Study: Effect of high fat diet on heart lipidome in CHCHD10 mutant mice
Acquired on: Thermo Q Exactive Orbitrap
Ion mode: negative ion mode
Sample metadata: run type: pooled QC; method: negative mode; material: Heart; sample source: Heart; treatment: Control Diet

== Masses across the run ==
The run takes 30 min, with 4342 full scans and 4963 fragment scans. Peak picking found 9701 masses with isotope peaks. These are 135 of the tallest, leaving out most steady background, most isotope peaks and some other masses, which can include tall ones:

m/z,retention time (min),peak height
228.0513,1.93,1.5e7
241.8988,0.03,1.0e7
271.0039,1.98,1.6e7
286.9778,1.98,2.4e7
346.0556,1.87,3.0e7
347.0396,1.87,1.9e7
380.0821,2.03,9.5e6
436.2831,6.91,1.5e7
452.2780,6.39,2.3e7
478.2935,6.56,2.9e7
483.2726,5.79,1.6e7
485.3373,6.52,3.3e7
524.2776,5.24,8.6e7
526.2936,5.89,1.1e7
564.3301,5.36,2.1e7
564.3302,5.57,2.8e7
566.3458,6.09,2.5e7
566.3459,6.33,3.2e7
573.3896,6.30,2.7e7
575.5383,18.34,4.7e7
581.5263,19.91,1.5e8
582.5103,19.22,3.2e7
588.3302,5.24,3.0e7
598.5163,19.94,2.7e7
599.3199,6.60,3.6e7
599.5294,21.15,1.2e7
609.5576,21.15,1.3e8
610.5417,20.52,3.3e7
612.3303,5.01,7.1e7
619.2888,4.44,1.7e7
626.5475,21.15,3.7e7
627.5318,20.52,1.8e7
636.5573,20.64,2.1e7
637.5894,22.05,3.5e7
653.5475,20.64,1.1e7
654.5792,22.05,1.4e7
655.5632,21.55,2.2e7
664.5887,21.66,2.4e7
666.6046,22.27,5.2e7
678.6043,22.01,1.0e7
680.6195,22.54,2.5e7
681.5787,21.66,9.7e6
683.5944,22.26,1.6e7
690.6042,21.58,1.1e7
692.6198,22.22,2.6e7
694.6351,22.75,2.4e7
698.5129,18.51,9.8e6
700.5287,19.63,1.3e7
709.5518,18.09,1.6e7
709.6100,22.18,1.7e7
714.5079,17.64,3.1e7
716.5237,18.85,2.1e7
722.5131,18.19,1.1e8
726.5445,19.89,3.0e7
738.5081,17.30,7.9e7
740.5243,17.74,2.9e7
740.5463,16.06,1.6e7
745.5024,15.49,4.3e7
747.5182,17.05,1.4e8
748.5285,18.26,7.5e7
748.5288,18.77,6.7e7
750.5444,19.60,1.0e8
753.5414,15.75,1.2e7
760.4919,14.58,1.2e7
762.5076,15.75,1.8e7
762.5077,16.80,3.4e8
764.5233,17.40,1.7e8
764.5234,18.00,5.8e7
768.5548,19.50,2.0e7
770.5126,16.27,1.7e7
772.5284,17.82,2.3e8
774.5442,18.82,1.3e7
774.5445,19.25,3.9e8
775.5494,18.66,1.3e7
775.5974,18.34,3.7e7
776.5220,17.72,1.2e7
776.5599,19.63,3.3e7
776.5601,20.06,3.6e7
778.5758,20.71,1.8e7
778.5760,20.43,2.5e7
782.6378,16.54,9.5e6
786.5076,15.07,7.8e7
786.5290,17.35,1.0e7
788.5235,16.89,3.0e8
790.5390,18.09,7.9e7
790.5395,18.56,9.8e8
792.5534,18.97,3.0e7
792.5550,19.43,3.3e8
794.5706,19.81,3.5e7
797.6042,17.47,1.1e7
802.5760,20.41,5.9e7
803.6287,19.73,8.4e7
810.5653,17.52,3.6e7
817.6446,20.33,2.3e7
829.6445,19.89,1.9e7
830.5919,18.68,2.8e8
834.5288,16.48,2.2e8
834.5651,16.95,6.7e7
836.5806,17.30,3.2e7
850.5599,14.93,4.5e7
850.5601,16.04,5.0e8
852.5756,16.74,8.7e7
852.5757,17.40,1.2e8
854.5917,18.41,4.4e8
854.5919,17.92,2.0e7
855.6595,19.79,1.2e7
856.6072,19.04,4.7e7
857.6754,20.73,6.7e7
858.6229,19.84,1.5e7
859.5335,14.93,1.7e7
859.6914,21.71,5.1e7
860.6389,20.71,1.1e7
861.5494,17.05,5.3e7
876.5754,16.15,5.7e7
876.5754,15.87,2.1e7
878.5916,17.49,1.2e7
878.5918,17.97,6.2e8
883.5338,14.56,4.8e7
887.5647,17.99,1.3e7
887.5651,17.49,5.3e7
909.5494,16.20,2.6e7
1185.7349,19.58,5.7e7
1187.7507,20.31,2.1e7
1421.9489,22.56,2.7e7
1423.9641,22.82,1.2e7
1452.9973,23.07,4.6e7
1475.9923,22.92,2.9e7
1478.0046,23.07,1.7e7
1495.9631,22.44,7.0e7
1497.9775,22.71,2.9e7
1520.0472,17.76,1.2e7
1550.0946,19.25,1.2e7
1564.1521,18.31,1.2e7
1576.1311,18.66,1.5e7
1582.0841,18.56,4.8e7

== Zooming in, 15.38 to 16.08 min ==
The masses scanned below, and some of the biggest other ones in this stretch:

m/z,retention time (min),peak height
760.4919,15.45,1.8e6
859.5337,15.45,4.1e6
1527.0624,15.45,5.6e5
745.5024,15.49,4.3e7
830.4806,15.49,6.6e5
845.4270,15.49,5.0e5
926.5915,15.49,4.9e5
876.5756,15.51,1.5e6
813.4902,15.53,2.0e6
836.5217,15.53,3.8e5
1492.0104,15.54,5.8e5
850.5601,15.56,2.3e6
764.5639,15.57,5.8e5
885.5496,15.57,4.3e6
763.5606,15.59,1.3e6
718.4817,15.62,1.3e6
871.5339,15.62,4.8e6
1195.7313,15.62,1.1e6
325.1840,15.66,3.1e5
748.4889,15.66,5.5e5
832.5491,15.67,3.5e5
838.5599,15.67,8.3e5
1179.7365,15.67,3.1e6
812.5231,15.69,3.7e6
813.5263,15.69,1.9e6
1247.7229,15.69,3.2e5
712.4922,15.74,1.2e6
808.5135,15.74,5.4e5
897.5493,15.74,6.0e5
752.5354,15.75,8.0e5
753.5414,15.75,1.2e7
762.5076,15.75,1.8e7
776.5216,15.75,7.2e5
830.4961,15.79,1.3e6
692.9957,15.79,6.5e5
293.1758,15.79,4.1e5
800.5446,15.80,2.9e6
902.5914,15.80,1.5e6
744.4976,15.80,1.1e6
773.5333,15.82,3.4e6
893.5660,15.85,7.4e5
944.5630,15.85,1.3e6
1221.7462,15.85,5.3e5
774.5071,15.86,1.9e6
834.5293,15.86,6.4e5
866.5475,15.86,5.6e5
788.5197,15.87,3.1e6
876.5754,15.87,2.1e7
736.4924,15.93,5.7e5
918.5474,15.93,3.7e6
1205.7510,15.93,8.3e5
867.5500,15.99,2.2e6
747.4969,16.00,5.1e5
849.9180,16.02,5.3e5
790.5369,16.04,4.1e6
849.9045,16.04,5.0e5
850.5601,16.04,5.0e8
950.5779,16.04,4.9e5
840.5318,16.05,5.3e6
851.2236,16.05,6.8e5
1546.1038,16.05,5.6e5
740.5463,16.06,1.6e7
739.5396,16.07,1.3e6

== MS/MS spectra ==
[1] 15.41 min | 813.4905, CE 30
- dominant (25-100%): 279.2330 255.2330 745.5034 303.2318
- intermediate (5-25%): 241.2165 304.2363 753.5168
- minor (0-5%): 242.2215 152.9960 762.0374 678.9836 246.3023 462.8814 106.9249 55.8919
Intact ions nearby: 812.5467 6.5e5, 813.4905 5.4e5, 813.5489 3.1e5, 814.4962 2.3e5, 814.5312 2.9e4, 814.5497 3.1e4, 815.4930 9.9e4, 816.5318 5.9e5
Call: Tentative composition C41H75NaO12P-.
Peaks:
- m/z 241.2165 C15H29O2-
- m/z 255.2330 C16H31O2-
- m/z 279.2330 C18H31O2-
- m/z 745.5034 C40H74O10P- (CHNaO2 lost)

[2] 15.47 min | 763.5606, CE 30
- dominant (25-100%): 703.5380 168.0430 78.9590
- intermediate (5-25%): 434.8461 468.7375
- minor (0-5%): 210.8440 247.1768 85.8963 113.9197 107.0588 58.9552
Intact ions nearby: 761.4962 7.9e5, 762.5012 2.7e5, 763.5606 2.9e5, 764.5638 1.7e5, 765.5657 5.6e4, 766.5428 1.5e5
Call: Likely formula C39H79N2O7P ([M+HCOO]-, ion C40H80N2O9P-). (p = 0.88).
Peaks:
- m/z 78.9590 O3P-
- m/z 168.0430 C4H11NO4P-
- m/z 703.5380 C38H76N2O7P- (C2H4O2 lost)

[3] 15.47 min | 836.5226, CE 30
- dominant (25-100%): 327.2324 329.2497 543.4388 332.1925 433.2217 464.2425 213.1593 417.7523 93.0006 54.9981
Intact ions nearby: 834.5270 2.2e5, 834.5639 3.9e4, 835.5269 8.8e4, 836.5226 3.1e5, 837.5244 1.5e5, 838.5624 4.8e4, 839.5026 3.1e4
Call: Tentative composition C43H80ClNO10P-. This ion alone may not settle the call.

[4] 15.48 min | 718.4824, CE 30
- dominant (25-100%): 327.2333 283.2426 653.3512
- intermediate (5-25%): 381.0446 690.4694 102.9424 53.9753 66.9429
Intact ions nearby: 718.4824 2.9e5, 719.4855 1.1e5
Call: Likely formula C41H70NO7P ([M-H]-, ion C41H69NO7P-). (p = 0.72).
Peaks:
- m/z 283.2426 C21H31-
- m/z 327.2333 C22H31O2-

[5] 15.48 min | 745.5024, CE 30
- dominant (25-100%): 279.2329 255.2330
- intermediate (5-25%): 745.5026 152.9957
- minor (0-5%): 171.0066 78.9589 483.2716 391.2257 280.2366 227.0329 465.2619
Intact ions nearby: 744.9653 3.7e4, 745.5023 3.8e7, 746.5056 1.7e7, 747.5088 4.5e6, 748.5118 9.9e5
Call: Fragments are those of a phosphatidylglycerol (or its isomer BMP). Mass fits PG 16:0_18:2, C40H75O10P, as [M-H]-. Double-bond positions are not determined.
Peaks:
- m/z 152.9957 C3H6O5P-
- m/z 255.2330 C16H31O2-
- m/z 279.2329 C18H31O2-
- m/z 745.5026 precursor

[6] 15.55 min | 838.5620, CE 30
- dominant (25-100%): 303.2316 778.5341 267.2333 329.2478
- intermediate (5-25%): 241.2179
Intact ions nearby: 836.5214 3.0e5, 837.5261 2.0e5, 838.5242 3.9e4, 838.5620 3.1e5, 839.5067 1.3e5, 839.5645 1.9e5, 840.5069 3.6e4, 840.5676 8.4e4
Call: The ion is C46H81NO10P-.

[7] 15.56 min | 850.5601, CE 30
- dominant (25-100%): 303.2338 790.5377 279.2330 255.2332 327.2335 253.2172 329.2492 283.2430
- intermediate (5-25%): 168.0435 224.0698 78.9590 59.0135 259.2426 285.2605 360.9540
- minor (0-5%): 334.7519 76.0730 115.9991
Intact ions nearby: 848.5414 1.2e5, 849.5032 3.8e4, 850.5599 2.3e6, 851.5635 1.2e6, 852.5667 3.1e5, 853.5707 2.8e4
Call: phosphatidylcholine; PC 38:6; C46H80NO8P; [M+HCOO]-. Sum composition; the individual chains are not resolved.
Peaks:
- m/z 59.0135 C2H3O2-
- m/z 78.9590 O3P-
- m/z 168.0435 C4H11NO4P-
- m/z 224.0698 C7H15NO5P-
- m/z 253.2172 C16H29O2-
- m/z 255.2332 C16H31O2-
- m/z 259.2426 C19H31-
- m/z 279.2330 C18H31O2-
- m/z 283.2430 C21H31-
- m/z 303.2338 C20H31O2-
- m/z 327.2335 C22H31O2-
- m/z 329.2492 C22H33O2-
- m/z 790.5377 C45H77NO8P- (C2H4O2 lost)

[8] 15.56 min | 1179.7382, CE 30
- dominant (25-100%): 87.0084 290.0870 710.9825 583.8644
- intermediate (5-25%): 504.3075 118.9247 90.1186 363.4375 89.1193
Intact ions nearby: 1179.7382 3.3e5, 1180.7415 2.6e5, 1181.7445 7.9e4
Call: [M-H]- of C59H108N2O21; a weak lead is GM3 d18:1/18:0, CCCCCCCCCCCCCC=CC(O)C(COC1OC(CO)C(OC2OC(CO)C(O)C(OC3(C(=O)O)CC(O)C(NC(C)=O)C(C(O)C(O)CO)O3)C2O)C(O)C1O)NC(=O)CCCCCCCCCCCCCCCCC or something close to it.

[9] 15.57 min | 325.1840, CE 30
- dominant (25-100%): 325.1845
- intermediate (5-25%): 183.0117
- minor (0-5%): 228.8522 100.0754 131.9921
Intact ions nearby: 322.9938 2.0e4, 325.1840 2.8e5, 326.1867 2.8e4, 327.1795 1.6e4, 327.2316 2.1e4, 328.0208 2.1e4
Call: Tentative composition C18H29O3S-. (p = 0.52).
Peaks:
- m/z 183.0117 C8H7O3S-
- m/z 325.1845 precursor

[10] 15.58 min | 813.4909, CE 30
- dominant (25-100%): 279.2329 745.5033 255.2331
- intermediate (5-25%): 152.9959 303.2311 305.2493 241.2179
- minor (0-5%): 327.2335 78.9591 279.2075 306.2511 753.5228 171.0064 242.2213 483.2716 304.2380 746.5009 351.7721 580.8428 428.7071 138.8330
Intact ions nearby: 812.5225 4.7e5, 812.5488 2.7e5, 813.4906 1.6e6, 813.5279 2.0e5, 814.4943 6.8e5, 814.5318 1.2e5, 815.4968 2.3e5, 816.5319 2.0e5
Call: Appears at about the same time as scan 5, and together they fit one molecule, C40H75O10P, as [M-H]- there and [M-H+HCOONa]- here. The ion is then C41H75NaO12P-.
Peaks:
- m/z 241.2179 C15H29O2-
- m/z 255.2331 C16H31O2-
- m/z 279.2329 C18H31O2-
- m/z 303.2311 C18H32NaO2-
- m/z 305.2493 C20H33O2-
- m/z 745.5033 C40H74O10P- (CHNaO2 lost)

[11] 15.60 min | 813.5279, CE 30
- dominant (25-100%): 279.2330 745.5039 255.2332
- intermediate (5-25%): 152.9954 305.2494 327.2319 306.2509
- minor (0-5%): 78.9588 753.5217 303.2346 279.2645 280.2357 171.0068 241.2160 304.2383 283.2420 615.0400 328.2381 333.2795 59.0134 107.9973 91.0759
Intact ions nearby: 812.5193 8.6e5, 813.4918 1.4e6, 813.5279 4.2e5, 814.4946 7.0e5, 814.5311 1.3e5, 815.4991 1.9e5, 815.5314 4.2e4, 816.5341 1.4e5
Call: Tentative composition C44H78O11P-. This ion alone may not settle the call. (p = 0.75) The spectrum may be mixed.
Peaks:
- m/z 152.9954 C3H6O5P-
- m/z 255.2332 C16H31O2-
- m/z 279.2330 C18H31O2-
- m/z 305.2494 C20H33O2-
- m/z 327.2319 C22H31O2-
- m/z 745.5039 C40H74O10P- (C4H4O lost)

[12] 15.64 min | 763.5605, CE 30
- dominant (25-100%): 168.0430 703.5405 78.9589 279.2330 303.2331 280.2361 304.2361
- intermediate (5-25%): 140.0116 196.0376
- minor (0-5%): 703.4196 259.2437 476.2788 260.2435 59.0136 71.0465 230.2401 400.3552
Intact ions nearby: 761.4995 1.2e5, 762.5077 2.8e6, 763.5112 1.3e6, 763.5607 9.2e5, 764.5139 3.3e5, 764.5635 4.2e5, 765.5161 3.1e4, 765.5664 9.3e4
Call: Tentatively the lipid SM 34:1;O3 (C39H79N2O7P, [M+HCOO]-). (p = 0.64) The spectrum may be mixed.
Peaks:
- m/z 78.9589 O3P-
- m/z 140.0116 C2H7NO4P-
- m/z 168.0430 C4H11NO4P-
- m/z 196.0376 C5H11NO5P-
- m/z 279.2330 C18H31O2-
- m/z 303.2331 C20H31O2-
- m/z 703.5405 C38H76N2O7P- (C2H4O2 lost)

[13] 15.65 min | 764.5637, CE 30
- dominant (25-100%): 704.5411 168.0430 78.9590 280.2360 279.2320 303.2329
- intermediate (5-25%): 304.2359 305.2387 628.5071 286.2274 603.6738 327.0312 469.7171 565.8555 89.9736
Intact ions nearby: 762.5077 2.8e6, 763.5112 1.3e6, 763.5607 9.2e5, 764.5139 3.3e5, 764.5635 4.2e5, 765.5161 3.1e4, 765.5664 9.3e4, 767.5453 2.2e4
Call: Tentative composition C40H80N2O9P-. What was isolated is the M+1 isotope of that ion. (p = 0.84)

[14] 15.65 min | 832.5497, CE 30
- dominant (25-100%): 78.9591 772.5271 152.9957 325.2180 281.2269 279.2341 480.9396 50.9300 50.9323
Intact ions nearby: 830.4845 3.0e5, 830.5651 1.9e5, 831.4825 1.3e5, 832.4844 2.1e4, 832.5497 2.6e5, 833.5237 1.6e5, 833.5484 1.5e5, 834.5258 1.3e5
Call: Tentative composition C47H79NO9P-. (p = 0.71).
Peaks:
- m/z 78.9591 O3P-
- m/z 152.9957 C3H6O5P-
- m/z 281.2269 C21H29-
- m/z 325.2180 C22H29O2-
- m/z 772.5271 C45H75NO7P- (C2H4O2 lost)

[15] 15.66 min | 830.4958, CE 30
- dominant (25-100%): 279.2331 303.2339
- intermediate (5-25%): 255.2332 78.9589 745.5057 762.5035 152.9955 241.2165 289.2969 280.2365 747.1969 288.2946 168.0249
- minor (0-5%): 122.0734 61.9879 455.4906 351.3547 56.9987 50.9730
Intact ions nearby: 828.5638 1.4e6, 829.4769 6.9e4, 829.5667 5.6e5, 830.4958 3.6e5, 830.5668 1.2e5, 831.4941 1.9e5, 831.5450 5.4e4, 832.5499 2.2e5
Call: Likely the lipid PS 38:5 (C44H76NO10P, [M+Na-2H]-). This ion alone may not settle the call. (p = 0.84).
Peaks:
- m/z 78.9589 O3P-
- m/z 241.2165 C15H29O2-
- m/z 255.2332 C16H31O2-
- m/z 279.2331 C18H31O2-
- m/z 303.2339 C20H31O2-

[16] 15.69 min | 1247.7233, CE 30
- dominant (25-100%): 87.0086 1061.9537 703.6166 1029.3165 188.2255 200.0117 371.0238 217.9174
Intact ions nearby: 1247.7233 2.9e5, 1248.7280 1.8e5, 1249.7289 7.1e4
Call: Comes out with scan 8, and the two masses fit one molecule, C59H108N2O21, as [M-H]- there and [M-H+HCOONa]- here. The ion is then C60H108N2NaO23-.

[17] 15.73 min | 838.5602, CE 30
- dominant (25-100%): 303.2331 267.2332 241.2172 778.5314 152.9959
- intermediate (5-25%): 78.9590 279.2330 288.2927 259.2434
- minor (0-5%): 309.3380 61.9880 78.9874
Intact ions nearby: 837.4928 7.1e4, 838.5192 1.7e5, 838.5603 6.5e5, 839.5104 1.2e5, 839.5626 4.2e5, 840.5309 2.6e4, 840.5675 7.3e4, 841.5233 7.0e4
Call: Likely formula C45H80NO8P ([M+HCOO]-, ion C46H81NO10P-). (p = 0.97). Likely class: Glycerophospholipids.
Peaks:
- m/z 78.9590 O3P-
- m/z 152.9959 C3H6O5P-
- m/z 241.2172 C15H29O2-
- m/z 259.2434 C19H31-
- m/z 267.2332 C17H31O2-
- m/z 279.2330 C18H31O2-
- m/z 303.2331 C20H31O2-

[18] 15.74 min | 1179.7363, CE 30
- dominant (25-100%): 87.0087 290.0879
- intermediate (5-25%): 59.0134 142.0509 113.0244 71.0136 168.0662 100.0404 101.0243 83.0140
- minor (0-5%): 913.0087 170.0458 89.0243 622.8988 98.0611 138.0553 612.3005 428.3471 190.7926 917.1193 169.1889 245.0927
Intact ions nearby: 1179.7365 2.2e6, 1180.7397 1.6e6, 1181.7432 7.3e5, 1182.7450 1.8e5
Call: Likely formula C59H108N2O21 ([M-H]-, ion C59H107N2O21-). (p = 0.90). Likely class: Sphingolipids.
Peaks:
- m/z 59.0134 C2H3O2-
- m/z 71.0136 C3H3O2-
- m/z 83.0140 C4H3O2-
- m/z 87.0087 C3H3O3-
- m/z 89.0243 C3H5O3-
- m/z 98.0611 C5H8NO-
- m/z 100.0404 C4H6NO2-
- m/z 101.0243 C4H5O3-
- m/z 113.0244 C5H5O3-
- m/z 138.0553 C7H8NO2-
- m/z 142.0509 C6H8NO3-
- m/z 168.0662 C8H10NO3-
- m/z 170.0458 C7H8NO4-
- m/z 290.0879 C11H16NO8-
Candidates for C59H108N2O21 [M-H]-, with the chance of each:
- 0.27 GM3 d18:1/18:0, CCCCCCCCCCCCCC=CC(O)C(COC1OC(CO)C(OC2OC(CO)C(O)C(OC3(C(=O)O)CC(O)C(NC(C)=O)C(C(O)C(O)CO)O3)C2O)C(O)C1O)NC(=O)CCCCCCCCCCCCCCCCC
- 0.13 GM3 d20:1/16:0, CCCCCCCCCCCCCCCC=CC(O)C(COC1OC(CO)C(OC2OC(CO)C(O)C(OC3(C(=O)O)CC(O)C(NC(C)=O)C(C(O)C(O)CO)O3)C2O)C(O)C1O)NC(=O)CCCCCCCCCCCCCCC
- 0.04 CCCCCCCCCCCCCCCCC=CC(O)C(COC1OC(CO)C(OC2OC(CO)C(O)C(OC3(C(=O)O)CC(O)C(NC(C)=O)C(C(O)C(O)CO)O3)C2O)C(O)C1O)NC(=O)CCCCCCCCCCCCCC
- 0.04 CCCCCCCCCCCCCCCCCC=CC(O)C(COC1OC(CO)C(OC2OC(CO)C(O)C(OC3(C(=O)O)CC(O)C(NC(C)=O)C(C(O)C(O)CO)O3)C2O)C(O)C1O)NC(=O)CCCCCCCCCCCCC
- 0.03 CCCCCCCCCCC=CC(O)C(COC1OC(CO)C(OC2OC(CO)C(O)C(OC3(C(=O)O)CC(O)C(NC(C)=O)C(C(O)C(O)CO)O3)C2O)C(O)C1O)NC(=O)CCCCCCCCCCCCCCCCCCCC
- 0.49 none of these

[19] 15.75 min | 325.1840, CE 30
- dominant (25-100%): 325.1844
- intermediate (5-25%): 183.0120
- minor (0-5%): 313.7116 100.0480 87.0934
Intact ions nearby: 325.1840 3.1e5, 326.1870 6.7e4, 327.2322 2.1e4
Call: Tentative composition C18H29O3S-. (p = 0.52).
Peaks:
- m/z 183.0120 C8H7O3S-
- m/z 325.1844 precursor

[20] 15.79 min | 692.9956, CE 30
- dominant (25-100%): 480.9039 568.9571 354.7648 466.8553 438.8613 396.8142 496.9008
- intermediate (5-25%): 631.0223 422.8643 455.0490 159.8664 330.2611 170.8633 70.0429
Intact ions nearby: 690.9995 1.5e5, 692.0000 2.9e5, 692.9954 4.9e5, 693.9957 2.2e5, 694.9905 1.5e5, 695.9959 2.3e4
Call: Likely inorganic or metal-containing ion. (p = 0.80)

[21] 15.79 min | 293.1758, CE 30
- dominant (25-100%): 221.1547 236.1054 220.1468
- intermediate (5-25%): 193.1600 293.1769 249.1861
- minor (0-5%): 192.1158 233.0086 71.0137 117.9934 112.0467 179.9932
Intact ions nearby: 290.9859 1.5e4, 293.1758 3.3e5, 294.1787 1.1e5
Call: [M-H]- of C17H26O4; probably CC(C)(C)C1=CC(O)(CCC(=O)O)C=C(C(C)(C)C)C1=O or a near isomer. (p = 0.82). Likely class: Prenol lipids.
Peaks:
- m/z 193.1600 C13H21O-
- m/z 220.1468 C14H20O2-•
- m/z 221.1547 C14H21O2- (C3H4O2 lost)
- m/z 236.1054 C13H16O4-•
- m/z 249.1861 C16H25O2- (CO2 lost)
- m/z 293.1769 precursor
Candidates for C17H26O4 [M-H]-, with the chance of each:
- 0.44 CC(C)(C)C1=CC(O)(CCC(=O)O)C=C(C(C)(C)C)C1=O
- 0.56 none of these

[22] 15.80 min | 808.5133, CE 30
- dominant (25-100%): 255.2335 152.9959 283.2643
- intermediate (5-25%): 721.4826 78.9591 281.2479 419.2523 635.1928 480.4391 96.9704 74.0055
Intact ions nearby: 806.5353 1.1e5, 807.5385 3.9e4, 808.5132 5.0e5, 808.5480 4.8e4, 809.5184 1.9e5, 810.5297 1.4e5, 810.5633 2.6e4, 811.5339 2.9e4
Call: Elutes with scan 15, and together they fit one molecule, C44H76NO10P, as [M+Na-2H]- there and [M-H]- here. So this ion is probably C44H75NO10P-.
Peaks:
- m/z 78.9591 O3P-
- m/z 96.9704 H2O4P-
- m/z 152.9959 C3H6O5P-
- m/z 255.2335 C16H31O2-
- m/z 281.2479 C18H33O2-
- m/z 283.2643 C18H35O2-
- m/z 721.4826 C41H70O8P- (C3H5NO2 lost)

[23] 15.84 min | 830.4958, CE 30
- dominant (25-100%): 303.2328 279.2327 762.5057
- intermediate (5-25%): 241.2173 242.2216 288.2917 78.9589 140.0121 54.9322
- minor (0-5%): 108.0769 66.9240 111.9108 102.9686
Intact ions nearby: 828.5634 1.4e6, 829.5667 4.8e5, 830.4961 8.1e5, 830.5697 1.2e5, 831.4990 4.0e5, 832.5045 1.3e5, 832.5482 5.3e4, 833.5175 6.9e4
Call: Likely the lipid PS 38:5 (C44H76NO10P, [M+Na-2H]-). This ion alone may not settle the call. (p = 0.77).
Peaks:
- m/z 78.9589 O3P-
- m/z 241.2173 C15H29O2-
- m/z 279.2327 C18H31O2-
- m/z 288.2917 C17H38NO2-
- m/z 303.2328 C20H31O2-

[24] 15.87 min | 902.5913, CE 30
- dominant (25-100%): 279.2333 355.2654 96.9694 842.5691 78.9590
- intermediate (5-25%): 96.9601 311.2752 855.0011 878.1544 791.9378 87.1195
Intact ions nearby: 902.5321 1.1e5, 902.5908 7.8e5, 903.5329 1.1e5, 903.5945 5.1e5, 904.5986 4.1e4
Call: PC 18:2_24:6, C50H84NO8P, [M+HCOO]-; phosphatidylcholine by its class-specific fragments. Double-bond positions are not determined.
Peaks:
- m/z 78.9590 O3P-
- m/z 96.9694 H2O4P-
- m/z 279.2333 C18H31O2-
- m/z 311.2752 C23H35-
- m/z 842.5691 C49H81NO8P- (C2H4O2 lost)

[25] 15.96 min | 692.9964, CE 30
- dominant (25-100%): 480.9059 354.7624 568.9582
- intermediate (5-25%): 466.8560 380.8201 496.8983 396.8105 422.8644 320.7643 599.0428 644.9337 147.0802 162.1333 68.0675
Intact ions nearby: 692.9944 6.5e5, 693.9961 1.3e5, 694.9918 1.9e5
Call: Likely inorganic or metal-containing ion. (p = 0.80)

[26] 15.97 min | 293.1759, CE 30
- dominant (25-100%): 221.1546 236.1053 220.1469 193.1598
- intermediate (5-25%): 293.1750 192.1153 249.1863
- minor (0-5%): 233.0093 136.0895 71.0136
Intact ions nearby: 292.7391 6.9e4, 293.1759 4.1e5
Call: [M-H]- of C17H26O4; probably CC(C)(C)C1=CC(O)(CCC(=O)O)C=C(C(C)(C)C)C1=O or a near isomer. (p = 0.83). Likely class: Prenol lipids.
Peaks:
- m/z 192.1153 C12H16O2-•
- m/z 193.1598 C13H21O-
- m/z 220.1469 C14H20O2-•
- m/z 221.1546 C14H21O2- (C3H4O2 lost)
- m/z 236.1053 C13H16O4-•
- m/z 249.1863 C16H25O2- (CO2 lost)
- m/z 293.1750 precursor
Candidates for C17H26O4 [M-H]-, with the chance of each:
- 0.45 CC(C)(C)C1=CC(O)(CCC(=O)O)C=C(C(C)(C)C)C1=O
- 0.55 none of these

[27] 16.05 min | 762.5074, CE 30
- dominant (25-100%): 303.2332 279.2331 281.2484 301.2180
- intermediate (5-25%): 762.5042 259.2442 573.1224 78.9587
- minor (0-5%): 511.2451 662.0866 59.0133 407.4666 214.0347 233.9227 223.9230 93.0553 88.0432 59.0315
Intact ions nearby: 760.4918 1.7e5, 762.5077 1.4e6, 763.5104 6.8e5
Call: Likely formula C43H74NO8P ([M-H]-, ion C43H73NO8P-). (p = 0.98). Likely class: Glycerophospholipids.
Peaks:
- m/z 59.0133 C2H3O2-
- m/z 78.9587 O3P-
- m/z 279.2331 C18H31O2-
- m/z 281.2484 C18H33O2-
- m/z 301.2180 C20H29O2-
- m/z 303.2332 C20H31O2-
- m/z 511.2451 C26H40O8P-
- m/z 762.5042 precursor

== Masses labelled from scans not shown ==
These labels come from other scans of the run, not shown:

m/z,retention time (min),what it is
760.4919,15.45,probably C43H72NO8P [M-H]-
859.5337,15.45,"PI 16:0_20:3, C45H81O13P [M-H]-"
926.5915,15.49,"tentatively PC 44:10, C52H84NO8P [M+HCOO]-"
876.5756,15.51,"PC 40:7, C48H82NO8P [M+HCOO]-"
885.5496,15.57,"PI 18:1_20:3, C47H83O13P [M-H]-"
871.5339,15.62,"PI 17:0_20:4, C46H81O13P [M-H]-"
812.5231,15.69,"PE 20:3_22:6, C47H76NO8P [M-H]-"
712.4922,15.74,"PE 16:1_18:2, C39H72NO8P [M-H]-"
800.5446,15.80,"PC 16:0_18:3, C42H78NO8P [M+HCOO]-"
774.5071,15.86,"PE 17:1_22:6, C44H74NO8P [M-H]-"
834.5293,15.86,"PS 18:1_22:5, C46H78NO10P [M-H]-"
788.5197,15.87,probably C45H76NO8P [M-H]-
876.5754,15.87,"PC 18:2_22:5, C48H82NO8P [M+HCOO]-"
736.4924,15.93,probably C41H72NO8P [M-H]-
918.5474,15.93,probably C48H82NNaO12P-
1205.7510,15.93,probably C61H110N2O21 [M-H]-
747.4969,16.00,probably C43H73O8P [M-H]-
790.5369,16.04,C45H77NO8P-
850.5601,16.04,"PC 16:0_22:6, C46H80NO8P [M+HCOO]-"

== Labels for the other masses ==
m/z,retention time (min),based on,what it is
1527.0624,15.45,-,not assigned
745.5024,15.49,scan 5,"PG 16:0_18:2 or its isomer BMP, C40H75O10P [M-H]-"
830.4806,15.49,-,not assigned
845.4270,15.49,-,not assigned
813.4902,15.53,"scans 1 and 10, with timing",probably [M-H+HCOONa]- of the molecule that gives 745.5024 (PG 16:0_18:2 or its isomer BMP)
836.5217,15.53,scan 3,tentatively C43H80ClNO10P-
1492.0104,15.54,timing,probably [2M-H]- of the molecule that gives 745.5024 (PG 16:0_18:2 or its isomer BMP)
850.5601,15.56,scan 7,"PC 38:6, C46H80NO8P [M+HCOO]-"
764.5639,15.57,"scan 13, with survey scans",probably an isotope peak of 763.5606
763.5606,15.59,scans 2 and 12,"tentatively SM 34:1;O3, C39H79N2O7P [M+HCOO]- (the spectrum may be mixed)"
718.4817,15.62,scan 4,probably C41H70NO7P [M-H]-
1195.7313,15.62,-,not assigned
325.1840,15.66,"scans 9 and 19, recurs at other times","tentatively C18H29O3S- (perhaps background, or a peak's tail)"
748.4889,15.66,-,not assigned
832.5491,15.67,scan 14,tentatively C47H79NO9P-
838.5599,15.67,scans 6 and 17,probably C45H80NO8P [M+HCOO]-
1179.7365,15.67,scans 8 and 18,"tentatively GM3 d18:1/18:0 or an isomer, C59H108N2O21 [M-H]-"
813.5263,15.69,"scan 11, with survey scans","probably an isotope peak of 812.5231, and not the ion that its scan alone suggests"
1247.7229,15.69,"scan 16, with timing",probably [M-H+HCOONa]- of the molecule that gives 1179.7365 (tentatively GM3 d18:1/18:0 or an isomer)
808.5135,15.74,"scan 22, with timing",probably [M-H]- of the molecule that gives 830.4961 (likely PS 38:5)
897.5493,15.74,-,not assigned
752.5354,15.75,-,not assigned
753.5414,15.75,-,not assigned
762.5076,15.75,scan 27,probably C43H74NO8P [M-H]-
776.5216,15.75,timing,probably [M+Na-2H]- of the molecule that gives 800.5446 (PC 16:0_18:3)
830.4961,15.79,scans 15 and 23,"likely PS 38:5, C44H76NO10P [M+Na-2H]-"
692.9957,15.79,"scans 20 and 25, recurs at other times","probably an inorganic or metal-containing ion (perhaps background, or a peak's tail)"
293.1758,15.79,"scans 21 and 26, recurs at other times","likely CC(C)(C)C1=CC(O)(CCC(=O)O)C=C(C(C)(C)C)C1=O or an isomer, C17H26O4 [M-H]-, usually a lab contaminant (perhaps background, or a peak's tail)"
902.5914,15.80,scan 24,"PC 18:2_24:6, C50H84NO8P [M+HCOO]-"
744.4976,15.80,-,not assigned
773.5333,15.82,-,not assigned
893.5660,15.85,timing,probably [M+NO3]- of the molecule that gives 876.5754 (PC 18:2_22:5)
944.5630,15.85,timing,probably [M+HCOO+HCOONa]- of the molecule that gives 876.5754 (PC 18:2_22:5)
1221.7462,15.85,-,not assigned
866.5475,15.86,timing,probably [M+Cl]- of the molecule that gives 876.5754 (PC 18:2_22:5)
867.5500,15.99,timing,probably [M+NO3]- of the molecule that gives 850.5601 (PC 16:0_22:6)
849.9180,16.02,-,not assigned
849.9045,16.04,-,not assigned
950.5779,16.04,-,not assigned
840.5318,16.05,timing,probably [M+Cl]- of the molecule that gives 850.5601 (PC 16:0_22:6)
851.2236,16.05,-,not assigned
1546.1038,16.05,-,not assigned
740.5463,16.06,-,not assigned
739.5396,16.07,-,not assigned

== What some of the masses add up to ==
- At 15.49 min, 3 masses probably come from one molecule, PG 16:0_18:2 or its isomer BMP (C40H75O10P): 745.5024 [M-H]-, 813.4902 [M-H+HCOONa]- and 1492.0104 [2M-H]-.
- At 15.67 min, 2 masses probably come from one molecule, tentatively GM3 d18:1/18:0 or an isomer (C59H108N2O21): 1179.7365 [M-H]- and 1247.7229 [M-H+HCOONa]-.
- At 15.79 min, 2 masses probably come from one molecule, likely PS 38:5 (C44H76NO10P): 830.4961 [M+Na-2H]- and 808.5135 [M-H]-.
- At 15.80 min, 2 masses probably come from one molecule, PC 16:0_18:3 (C42H78NO8P): 800.5446 [M+HCOO]- and 776.5216 [M+Na-2H]-.
- At 15.87 min, 4 masses probably come from one molecule, PC 18:2_22:5 (C48H82NO8P): 876.5754 [M+HCOO]-, 866.5475 [M+Cl]-, 893.5660 [M+NO3]- and 944.5630 [M+HCOO+HCOONa]-.
- At 16.04 min, 3 masses probably come from one molecule, PC 16:0_22:6 (C46H80NO8P): 850.5601 [M+HCOO]-, 840.5318 [M+Cl]- and 867.5500 [M+NO3]-.